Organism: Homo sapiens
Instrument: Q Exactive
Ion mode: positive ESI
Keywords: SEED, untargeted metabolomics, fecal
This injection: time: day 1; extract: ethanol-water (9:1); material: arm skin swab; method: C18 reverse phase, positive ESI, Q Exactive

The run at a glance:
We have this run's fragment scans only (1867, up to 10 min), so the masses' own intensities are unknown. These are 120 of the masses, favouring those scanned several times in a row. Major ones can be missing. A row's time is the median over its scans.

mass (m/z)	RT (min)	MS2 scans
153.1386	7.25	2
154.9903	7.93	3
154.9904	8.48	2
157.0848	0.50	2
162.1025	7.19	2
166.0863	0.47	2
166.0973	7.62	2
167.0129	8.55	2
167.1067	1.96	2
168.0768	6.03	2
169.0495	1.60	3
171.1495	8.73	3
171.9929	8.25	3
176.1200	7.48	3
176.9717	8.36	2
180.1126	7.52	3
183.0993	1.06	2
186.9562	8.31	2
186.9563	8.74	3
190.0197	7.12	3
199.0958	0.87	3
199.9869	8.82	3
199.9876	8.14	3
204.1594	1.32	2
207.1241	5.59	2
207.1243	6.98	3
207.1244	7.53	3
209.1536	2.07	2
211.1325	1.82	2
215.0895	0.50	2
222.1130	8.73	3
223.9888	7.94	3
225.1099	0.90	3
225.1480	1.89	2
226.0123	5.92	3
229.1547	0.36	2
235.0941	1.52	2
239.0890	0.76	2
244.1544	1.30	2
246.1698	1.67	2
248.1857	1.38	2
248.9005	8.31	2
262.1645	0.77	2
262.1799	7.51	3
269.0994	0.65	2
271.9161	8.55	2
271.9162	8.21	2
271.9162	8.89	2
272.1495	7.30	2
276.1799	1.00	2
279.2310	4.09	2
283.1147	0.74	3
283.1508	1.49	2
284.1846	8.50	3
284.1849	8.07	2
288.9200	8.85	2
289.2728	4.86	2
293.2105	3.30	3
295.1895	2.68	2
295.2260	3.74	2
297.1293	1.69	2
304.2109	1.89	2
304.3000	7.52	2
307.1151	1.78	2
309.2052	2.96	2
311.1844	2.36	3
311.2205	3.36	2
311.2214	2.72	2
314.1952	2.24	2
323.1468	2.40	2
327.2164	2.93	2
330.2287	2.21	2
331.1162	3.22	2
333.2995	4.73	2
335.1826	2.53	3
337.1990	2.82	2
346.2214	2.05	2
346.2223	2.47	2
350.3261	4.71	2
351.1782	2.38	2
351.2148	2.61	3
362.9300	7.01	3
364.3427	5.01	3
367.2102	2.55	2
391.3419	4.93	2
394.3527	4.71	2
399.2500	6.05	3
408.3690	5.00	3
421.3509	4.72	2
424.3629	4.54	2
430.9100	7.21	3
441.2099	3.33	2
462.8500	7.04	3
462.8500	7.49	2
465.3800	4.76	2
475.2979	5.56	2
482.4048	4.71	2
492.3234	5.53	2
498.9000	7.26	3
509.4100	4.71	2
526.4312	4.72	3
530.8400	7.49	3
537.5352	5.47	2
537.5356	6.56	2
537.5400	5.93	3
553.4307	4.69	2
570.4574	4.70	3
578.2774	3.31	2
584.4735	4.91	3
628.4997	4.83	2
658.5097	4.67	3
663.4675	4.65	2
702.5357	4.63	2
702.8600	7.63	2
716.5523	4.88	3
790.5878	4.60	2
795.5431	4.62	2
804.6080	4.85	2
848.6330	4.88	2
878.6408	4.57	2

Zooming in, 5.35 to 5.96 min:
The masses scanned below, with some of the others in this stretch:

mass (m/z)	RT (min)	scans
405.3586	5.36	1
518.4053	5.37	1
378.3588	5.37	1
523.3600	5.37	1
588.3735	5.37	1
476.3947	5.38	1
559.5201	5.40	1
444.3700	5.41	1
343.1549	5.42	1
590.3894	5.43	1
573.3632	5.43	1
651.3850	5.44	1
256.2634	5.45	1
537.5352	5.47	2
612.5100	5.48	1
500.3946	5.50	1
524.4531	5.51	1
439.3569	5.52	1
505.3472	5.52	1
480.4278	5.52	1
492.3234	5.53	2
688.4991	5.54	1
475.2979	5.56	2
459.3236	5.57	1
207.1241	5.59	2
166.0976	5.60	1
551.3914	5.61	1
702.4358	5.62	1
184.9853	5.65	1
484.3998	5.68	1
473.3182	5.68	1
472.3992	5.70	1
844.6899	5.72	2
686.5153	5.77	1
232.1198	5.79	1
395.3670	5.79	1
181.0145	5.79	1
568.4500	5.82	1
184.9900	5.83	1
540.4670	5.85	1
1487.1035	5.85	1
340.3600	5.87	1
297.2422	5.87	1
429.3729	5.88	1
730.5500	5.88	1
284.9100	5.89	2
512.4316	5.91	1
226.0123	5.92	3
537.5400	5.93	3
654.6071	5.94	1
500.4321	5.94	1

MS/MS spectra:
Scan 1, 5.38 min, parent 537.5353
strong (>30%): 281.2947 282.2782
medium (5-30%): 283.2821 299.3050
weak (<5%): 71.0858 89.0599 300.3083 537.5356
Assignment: Tentatively N-[2-(hexadecanoylamino)ethyl]hexadecanamide, CCCCCCCCCCCCCCCC(=O)NCCNC(=O)CCCCCCCCCCCCCCC or a related isomer (C34H68N2O2, [M+H]+). Class: Fatty Acyls.
Peak assignments:
  537.5356 C34H69N2O2+ (precursor)
  299.3050 C18H39N2O+
  282.2782 C18H36NO+
  281.2947 C18H37N2+

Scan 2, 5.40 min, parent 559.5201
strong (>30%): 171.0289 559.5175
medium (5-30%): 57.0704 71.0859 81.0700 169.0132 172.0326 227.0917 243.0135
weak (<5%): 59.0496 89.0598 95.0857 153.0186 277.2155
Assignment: Ion formula probably C34H68N2NaO2+. Another ion of the same compound would help confirm this.

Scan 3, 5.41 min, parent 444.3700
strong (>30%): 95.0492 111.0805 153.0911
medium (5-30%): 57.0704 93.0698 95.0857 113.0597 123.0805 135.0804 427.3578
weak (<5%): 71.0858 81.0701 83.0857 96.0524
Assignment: Ion formula probably C25H50NO5+.
Peak assignments:
  153.0911 C9H13O2+
  135.0804 C9H11O+
  123.0805 C8H11O+
  113.0597 C6H9O2+
  111.0805 C7H11O+
  95.0857 C7H11+
  95.0492 C6H7O+
  93.0698 C7H9+
  83.0857 C6H11+
  81.0701 C6H9+
  71.0858 C5H11+
  57.0704 C4H9+

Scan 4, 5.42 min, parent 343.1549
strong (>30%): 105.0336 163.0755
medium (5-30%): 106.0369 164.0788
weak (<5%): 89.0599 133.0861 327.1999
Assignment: [M+H]+ of C20H22O5; best candidate, uncertain: Di(propylene glycol) dibenzoate, CC(COCC(C)OC(=O)c1ccccc1)OC(=O)c1ccccc1. Class: Benzene and substituted derivatives.
Peak assignments:
  163.0755 C10H11O2+
  105.0336 C7H5O+
Ranked candidates for C20H22O5 [M+H]+:
  Di(propylene glycol) dibenzoate, CC(COCC(C)OC(=O)c1ccccc1)OC(=O)c1ccccc1: 0.61
  2-(2-benzoyloxypropoxy)propyl benzoate, CC(COC(=O)c1ccccc1)OCC(C)OC(=O)c1ccccc1: 0.11
  3-(3-benzoyloxypropoxy)propyl benzoate, O=C(OCCCOCCCOC(=O)c1ccccc1)c1ccccc1: 0.10
  2-(1-benzoyloxypropan-2-yloxy)propyl benzoate, CC(COC(=O)c1ccccc1)OC(C)COC(=O)c1ccccc1: 0.09
  something else: 0.09

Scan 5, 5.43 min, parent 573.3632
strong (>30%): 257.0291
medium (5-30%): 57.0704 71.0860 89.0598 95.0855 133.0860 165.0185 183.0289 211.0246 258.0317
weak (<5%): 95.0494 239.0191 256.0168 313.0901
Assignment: Fragments with one fitting formula: 95.0855 C7H11+, 89.0598 C4H9O2+, 71.0860 C5H11+, 57.0704 C4H9+. Formula: undetermined. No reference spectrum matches.

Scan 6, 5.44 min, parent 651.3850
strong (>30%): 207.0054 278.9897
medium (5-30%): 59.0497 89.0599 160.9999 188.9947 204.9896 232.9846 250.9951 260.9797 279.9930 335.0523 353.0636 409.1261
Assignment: Fragments with one fitting formula: 89.0599 C4H9O2+, 59.0497 C3H7O+. Candidate ion formulas, none certain: C32H60O11P+, score 0.09. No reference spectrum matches.

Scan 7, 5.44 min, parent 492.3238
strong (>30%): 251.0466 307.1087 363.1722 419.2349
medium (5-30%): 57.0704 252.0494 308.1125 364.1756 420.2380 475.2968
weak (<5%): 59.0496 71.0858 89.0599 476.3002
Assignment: [M+NH4]+ of C28H43O4P; best candidate, uncertain: bis(2,4-ditert-butylphenyl) hydrogen phosphate, CC(C)(C)c1ccc(OP(=O)(O)Oc2ccc(C(C)(C)C)cc2C(C)(C)C)c(C(C)(C)C)c1. Class: Organic phosphoric acids and derivatives.
Peak assignments:
  475.2968 C28H44O4P+ (loss of NH3)
  419.2349 C24H36O4P+ (loss of C4H11N)
  363.1722 C20H28O4P+
  307.1087 C16H20O4P+
  251.0466 C12H12O4P+
  57.0704 C4H9+
Ranked candidates for C28H43O4P [M+NH4]+:
  bis(2,4-ditert-butylphenyl) hydrogen phosphate, CC(C)(C)c1ccc(OP(=O)(O)Oc2ccc(C(C)(C)C)cc2C(C)(C)C)c(C(C)(C)C)c1: 0.64
  bis(2,6-ditert-butylphenyl) hydrogen phosphate, CC(C)(C)c1cccc(C(C)(C)C)c1OP(=O)(O)Oc1c(C(C)(C)C)cccc1C(C)(C)C: 0.04
  bis(3,5-ditert-butylphenyl) hydrogen phosphate, CC(C)(C)c1cc(OP(=O)(O)Oc2cc(C(C)(C)C)cc(C(C)(C)C)c2)cc(C(C)(C)C)c1: 0.03
  something else: 0.29

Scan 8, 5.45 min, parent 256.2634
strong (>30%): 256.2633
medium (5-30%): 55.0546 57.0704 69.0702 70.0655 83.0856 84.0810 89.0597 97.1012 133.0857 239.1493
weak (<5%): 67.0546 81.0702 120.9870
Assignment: Ion formula probably C16H34NO+.
Peak assignments:
  256.2633 C16H34NO+ (precursor)
  97.1012 C7H13+
  84.0810 C5H10N+
  83.0856 C6H11+
  81.0702 C6H9+
  70.0655 C4H8N+
  69.0702 C5H9+
  67.0546 C5H7+
  57.0704 C4H9+
  55.0546 C4H7+

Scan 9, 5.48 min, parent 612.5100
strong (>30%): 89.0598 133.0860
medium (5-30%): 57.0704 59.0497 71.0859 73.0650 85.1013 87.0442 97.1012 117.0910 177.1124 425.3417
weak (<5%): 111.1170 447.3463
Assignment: Fragments with one fitting formula: 97.1012 C7H13+, 89.0598 C4H9O2+, 87.0442 C4H7O2+, 85.1013 C6H13+, 73.0650 C4H9O+, 71.0859 C5H11+, 59.0497 C3H7O+, 57.0704 C4H9+. Formula: undetermined. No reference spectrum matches.

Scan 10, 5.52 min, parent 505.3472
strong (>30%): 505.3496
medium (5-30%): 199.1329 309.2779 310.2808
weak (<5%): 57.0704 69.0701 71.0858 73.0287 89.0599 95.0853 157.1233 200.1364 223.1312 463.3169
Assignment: Fragments with one fitting formula: 157.1233 C9H17O2+, 95.0853 C7H11+, 89.0599 C4H9O2+, 73.0287 C3H5O2+, 71.0858 C5H11+, 69.0701 C5H9+, 57.0704 C4H9+. Formula: undetermined. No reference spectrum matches.

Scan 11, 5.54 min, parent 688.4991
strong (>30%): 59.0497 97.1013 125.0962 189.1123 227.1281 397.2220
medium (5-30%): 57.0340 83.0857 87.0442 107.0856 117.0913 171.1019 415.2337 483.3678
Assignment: Ion formula probably C37H70NO10+.
Peak assignments:
  483.3678 C28H51O6+
  415.2337 C21H35O8+
  227.1281 C12H19O4+
  189.1123 C9H17O4+
  171.1019 C9H15O3+
  125.0962 C8H13O+
  117.0913 C6H13O2+
  107.0856 C8H11+
  97.1013 C7H13+
  87.0442 C4H7O2+
  83.0857 C6H11+
  59.0497 C3H7O+
  57.0340 C3H5O+

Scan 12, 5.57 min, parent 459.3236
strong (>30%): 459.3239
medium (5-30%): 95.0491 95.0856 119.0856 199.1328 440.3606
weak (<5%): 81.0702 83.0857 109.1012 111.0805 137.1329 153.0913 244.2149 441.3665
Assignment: Fragments with one fitting formula: 137.1329 C10H17+, 119.0856 C9H11+, 109.1012 C8H13+, 95.0856 C7H11+, 83.0857 C6H11+, 81.0702 C6H9+. Formula: undetermined. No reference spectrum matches.

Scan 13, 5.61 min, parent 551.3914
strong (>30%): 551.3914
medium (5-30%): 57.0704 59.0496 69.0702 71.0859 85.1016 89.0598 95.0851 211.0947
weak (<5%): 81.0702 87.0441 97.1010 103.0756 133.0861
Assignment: Ion formula probably C30H56NaO7+.
Peak assignments:
  551.3914 C30H56NaO7+ (precursor)
  211.0947 C9H16NaO4+
  103.0756 C5H11O2+
  97.1010 C7H13+
  95.0851 C7H11+
  87.0441 C4H7O2+
  85.1016 C6H13+
  81.0702 C6H9+
  71.0859 C5H11+
  69.0702 C5H9+
  59.0496 C3H7O+
  57.0704 C4H9+

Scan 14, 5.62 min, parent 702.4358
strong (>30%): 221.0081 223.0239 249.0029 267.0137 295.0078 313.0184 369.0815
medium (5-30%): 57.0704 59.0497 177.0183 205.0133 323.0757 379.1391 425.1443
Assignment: Fragments with one fitting formula: 59.0497 C3H7O+, 57.0704 C4H9+. Candidate ion formulas, none certain: C36H65NO10P+, score 0.23. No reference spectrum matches.

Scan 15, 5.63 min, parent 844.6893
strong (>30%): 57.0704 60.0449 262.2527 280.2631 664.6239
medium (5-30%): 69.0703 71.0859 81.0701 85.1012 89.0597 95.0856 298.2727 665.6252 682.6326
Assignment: Tentatively the lipid HexCer 42:1;O4 (C48H93NO10, [M+H]+).
Peak assignments:
  682.6326 C42H84NO5+
  664.6239 C42H82NO4+
  298.2727 C18H36NO2+
  280.2631 C18H34NO+
  262.2527 C18H32N+
  95.0856 C7H11+
  85.1012 C6H13+
  81.0701 C6H9+
  71.0859 C5H11+
  69.0703 C5H9+
  60.0449 C2H6NO+
  57.0704 C4H9+

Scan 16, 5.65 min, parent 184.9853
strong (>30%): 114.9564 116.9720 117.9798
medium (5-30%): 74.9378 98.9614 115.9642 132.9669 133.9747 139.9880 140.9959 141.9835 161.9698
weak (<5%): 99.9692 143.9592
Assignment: Reads as inorganic or metal-containing ion.

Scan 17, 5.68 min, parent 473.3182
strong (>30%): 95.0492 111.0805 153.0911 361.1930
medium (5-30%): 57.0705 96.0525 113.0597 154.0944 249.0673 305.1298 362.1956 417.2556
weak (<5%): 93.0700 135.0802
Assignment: The ion is C29H46O3P+. This scan alone may not settle the call.

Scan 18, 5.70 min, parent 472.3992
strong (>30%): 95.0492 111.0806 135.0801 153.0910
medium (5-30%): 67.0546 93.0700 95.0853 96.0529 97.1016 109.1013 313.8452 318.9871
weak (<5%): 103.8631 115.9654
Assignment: Ion formula probably C27H54NO5+. This scan alone may not settle the call.
Peak assignments:
  153.0910 C9H13O2+
  135.0801 C9H11O+
  111.0806 C7H11O+
  109.1013 C8H13+
  97.1016 C7H13+
  95.0853 C7H11+
  95.0492 C6H7O+
  93.0700 C7H9+
  67.0546 C5H7+

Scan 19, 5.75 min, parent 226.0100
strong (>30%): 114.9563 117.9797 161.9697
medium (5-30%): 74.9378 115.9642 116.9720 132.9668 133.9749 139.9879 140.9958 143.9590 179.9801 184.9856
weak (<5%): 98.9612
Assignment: Reads as inorganic or metal-containing ion.

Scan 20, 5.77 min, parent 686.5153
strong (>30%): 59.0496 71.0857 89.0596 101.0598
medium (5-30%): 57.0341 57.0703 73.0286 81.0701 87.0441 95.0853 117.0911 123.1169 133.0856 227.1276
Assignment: Ion formula probably C38H72NO9+.
Peak assignments:
  227.1276 C12H19O4+
  123.1169 C9H15+
  117.0911 C6H13O2+
  101.0598 C5H9O2+
  95.0853 C7H11+
  87.0441 C4H7O2+
  81.0701 C6H9+
  73.0286 C3H5O2+
  71.0857 C5H11+
  59.0496 C3H7O+
  57.0703 C4H9+
  57.0341 C3H5O+

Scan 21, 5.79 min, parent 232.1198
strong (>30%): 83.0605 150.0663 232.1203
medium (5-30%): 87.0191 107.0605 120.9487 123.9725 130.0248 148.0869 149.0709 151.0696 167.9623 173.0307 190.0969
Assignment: C11H14N5O+; most likely C11H13N5O as [M+H]+. No structure assigned.
Peak assignments:
  232.1203 C11H14N5O+ (precursor)
  190.0969 C10H12N3O+ (loss of CH2N2)
  150.0663 C7H8N3O+ (loss of C4H6N2)
  149.0709 C8H9N2O+ (loss of C3H5N3)
  148.0869 C8H10N3+ (loss of C3H4N2O)
  107.0605 C6H7N2+
  83.0605 C4H7N2+

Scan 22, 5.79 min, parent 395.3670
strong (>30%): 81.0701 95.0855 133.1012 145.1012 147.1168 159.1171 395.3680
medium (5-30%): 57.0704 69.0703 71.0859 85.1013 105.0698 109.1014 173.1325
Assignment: C29H47+; most likely C29H50O2 as [M+H-2H2O]+. No structure assigned. Class: Steroids and steroid derivatives.
Peak assignments:
  395.3680 C29H47+ (precursor)
  173.1325 C13H17+
  159.1171 C12H15+
  147.1168 C11H15+
  145.1012 C11H13+
  133.1012 C10H13+
  109.1014 C8H13+
  105.0698 C8H9+
  95.0855 C7H11+
  85.1013 C6H13+
  81.0701 C6H9+
  71.0859 C5H11+
  69.0703 C5H9+
  57.0704 C4H9+

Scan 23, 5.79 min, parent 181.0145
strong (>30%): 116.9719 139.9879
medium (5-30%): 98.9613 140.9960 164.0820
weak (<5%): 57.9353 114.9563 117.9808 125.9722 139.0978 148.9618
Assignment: Reads as inorganic or metal-containing ion.

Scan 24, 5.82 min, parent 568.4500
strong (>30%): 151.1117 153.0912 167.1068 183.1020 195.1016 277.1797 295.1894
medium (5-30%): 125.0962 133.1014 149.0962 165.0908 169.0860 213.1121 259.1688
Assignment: Fragments with one fitting formula: 133.1014 C10H13+, 125.0962 C8H13O+. Formula: undetermined. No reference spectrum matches.

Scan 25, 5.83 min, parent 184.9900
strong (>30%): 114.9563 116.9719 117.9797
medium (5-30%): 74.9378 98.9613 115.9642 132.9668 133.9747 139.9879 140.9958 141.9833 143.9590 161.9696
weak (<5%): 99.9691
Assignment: Reads as inorganic or metal-containing ion.

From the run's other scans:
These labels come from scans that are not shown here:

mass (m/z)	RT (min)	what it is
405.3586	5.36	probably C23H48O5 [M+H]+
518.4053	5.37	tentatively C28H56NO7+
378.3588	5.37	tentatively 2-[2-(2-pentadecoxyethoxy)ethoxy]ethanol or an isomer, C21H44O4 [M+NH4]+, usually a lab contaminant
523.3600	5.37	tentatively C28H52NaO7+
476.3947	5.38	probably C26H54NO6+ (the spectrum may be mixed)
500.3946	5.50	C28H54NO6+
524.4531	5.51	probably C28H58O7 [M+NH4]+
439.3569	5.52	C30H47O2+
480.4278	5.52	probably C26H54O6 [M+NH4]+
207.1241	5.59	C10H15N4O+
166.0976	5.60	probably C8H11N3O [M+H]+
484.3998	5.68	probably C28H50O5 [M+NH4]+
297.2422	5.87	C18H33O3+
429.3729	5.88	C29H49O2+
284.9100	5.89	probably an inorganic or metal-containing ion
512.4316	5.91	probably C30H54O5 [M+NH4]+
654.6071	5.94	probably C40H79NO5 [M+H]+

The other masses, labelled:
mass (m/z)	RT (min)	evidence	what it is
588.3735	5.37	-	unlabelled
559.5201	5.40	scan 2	tentatively C34H68N2NaO2+
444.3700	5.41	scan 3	tentatively C25H50NO5+
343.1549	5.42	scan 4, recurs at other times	tentatively Di(propylene glycol) dibenzoate, C20H22O5 [M+H]+, usually a lab contaminant (perhaps background, or a peak's tail)
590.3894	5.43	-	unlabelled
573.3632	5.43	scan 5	unlabelled
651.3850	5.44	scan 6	unlabelled
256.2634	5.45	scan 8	tentatively C16H34NO+
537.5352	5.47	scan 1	tentatively N-[2-(hexadecanoylamino)ethyl]hexadecanamide or an isomer, C34H68N2O2 [M+H]+, usually a lab contaminant
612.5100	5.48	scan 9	unlabelled
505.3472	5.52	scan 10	unlabelled
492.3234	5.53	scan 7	tentatively bis(2,4-ditert-butylphenyl) hydrogen phosphate, C28H43O4P [M+NH4]+, usually a lab contaminant
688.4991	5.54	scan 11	tentatively C37H70NO10+
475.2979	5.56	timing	probably [M+H]+ of the molecule that gives 492.3234 (C28H43O4P), usually a lab contaminant
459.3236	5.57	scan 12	unlabelled
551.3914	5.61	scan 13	tentatively C30H56NaO7+
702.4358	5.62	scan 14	unlabelled
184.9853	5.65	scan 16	probably an inorganic or metal-containing ion
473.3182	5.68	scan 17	probably C29H46O3P+
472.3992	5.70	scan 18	tentatively C27H54NO5+
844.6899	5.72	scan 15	tentatively HexCer 42:1;O4, C48H93NO10 [M+H]+
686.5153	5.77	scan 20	tentatively C38H72NO9+
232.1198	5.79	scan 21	probably C11H13N5O [M+H]+
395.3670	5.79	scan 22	probably C29H50O2 [M+H-2H2O]+
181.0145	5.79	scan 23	probably an inorganic or metal-containing ion
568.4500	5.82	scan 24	unlabelled
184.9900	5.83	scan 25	probably an inorganic or metal-containing ion
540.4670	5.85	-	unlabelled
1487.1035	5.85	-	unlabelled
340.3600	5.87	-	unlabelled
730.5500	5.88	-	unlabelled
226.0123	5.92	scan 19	probably an inorganic or metal-containing ion
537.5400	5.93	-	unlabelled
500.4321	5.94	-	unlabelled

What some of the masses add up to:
- At 5.53 min, 2 masses probably come from one molecule, tentatively bis(2,4-ditert-butylphenyl) hydrogen phosphate (C28H43O4P), usually a lab contaminant: 492.3234 [M+NH4]+ and 475.2979 [M+H]+.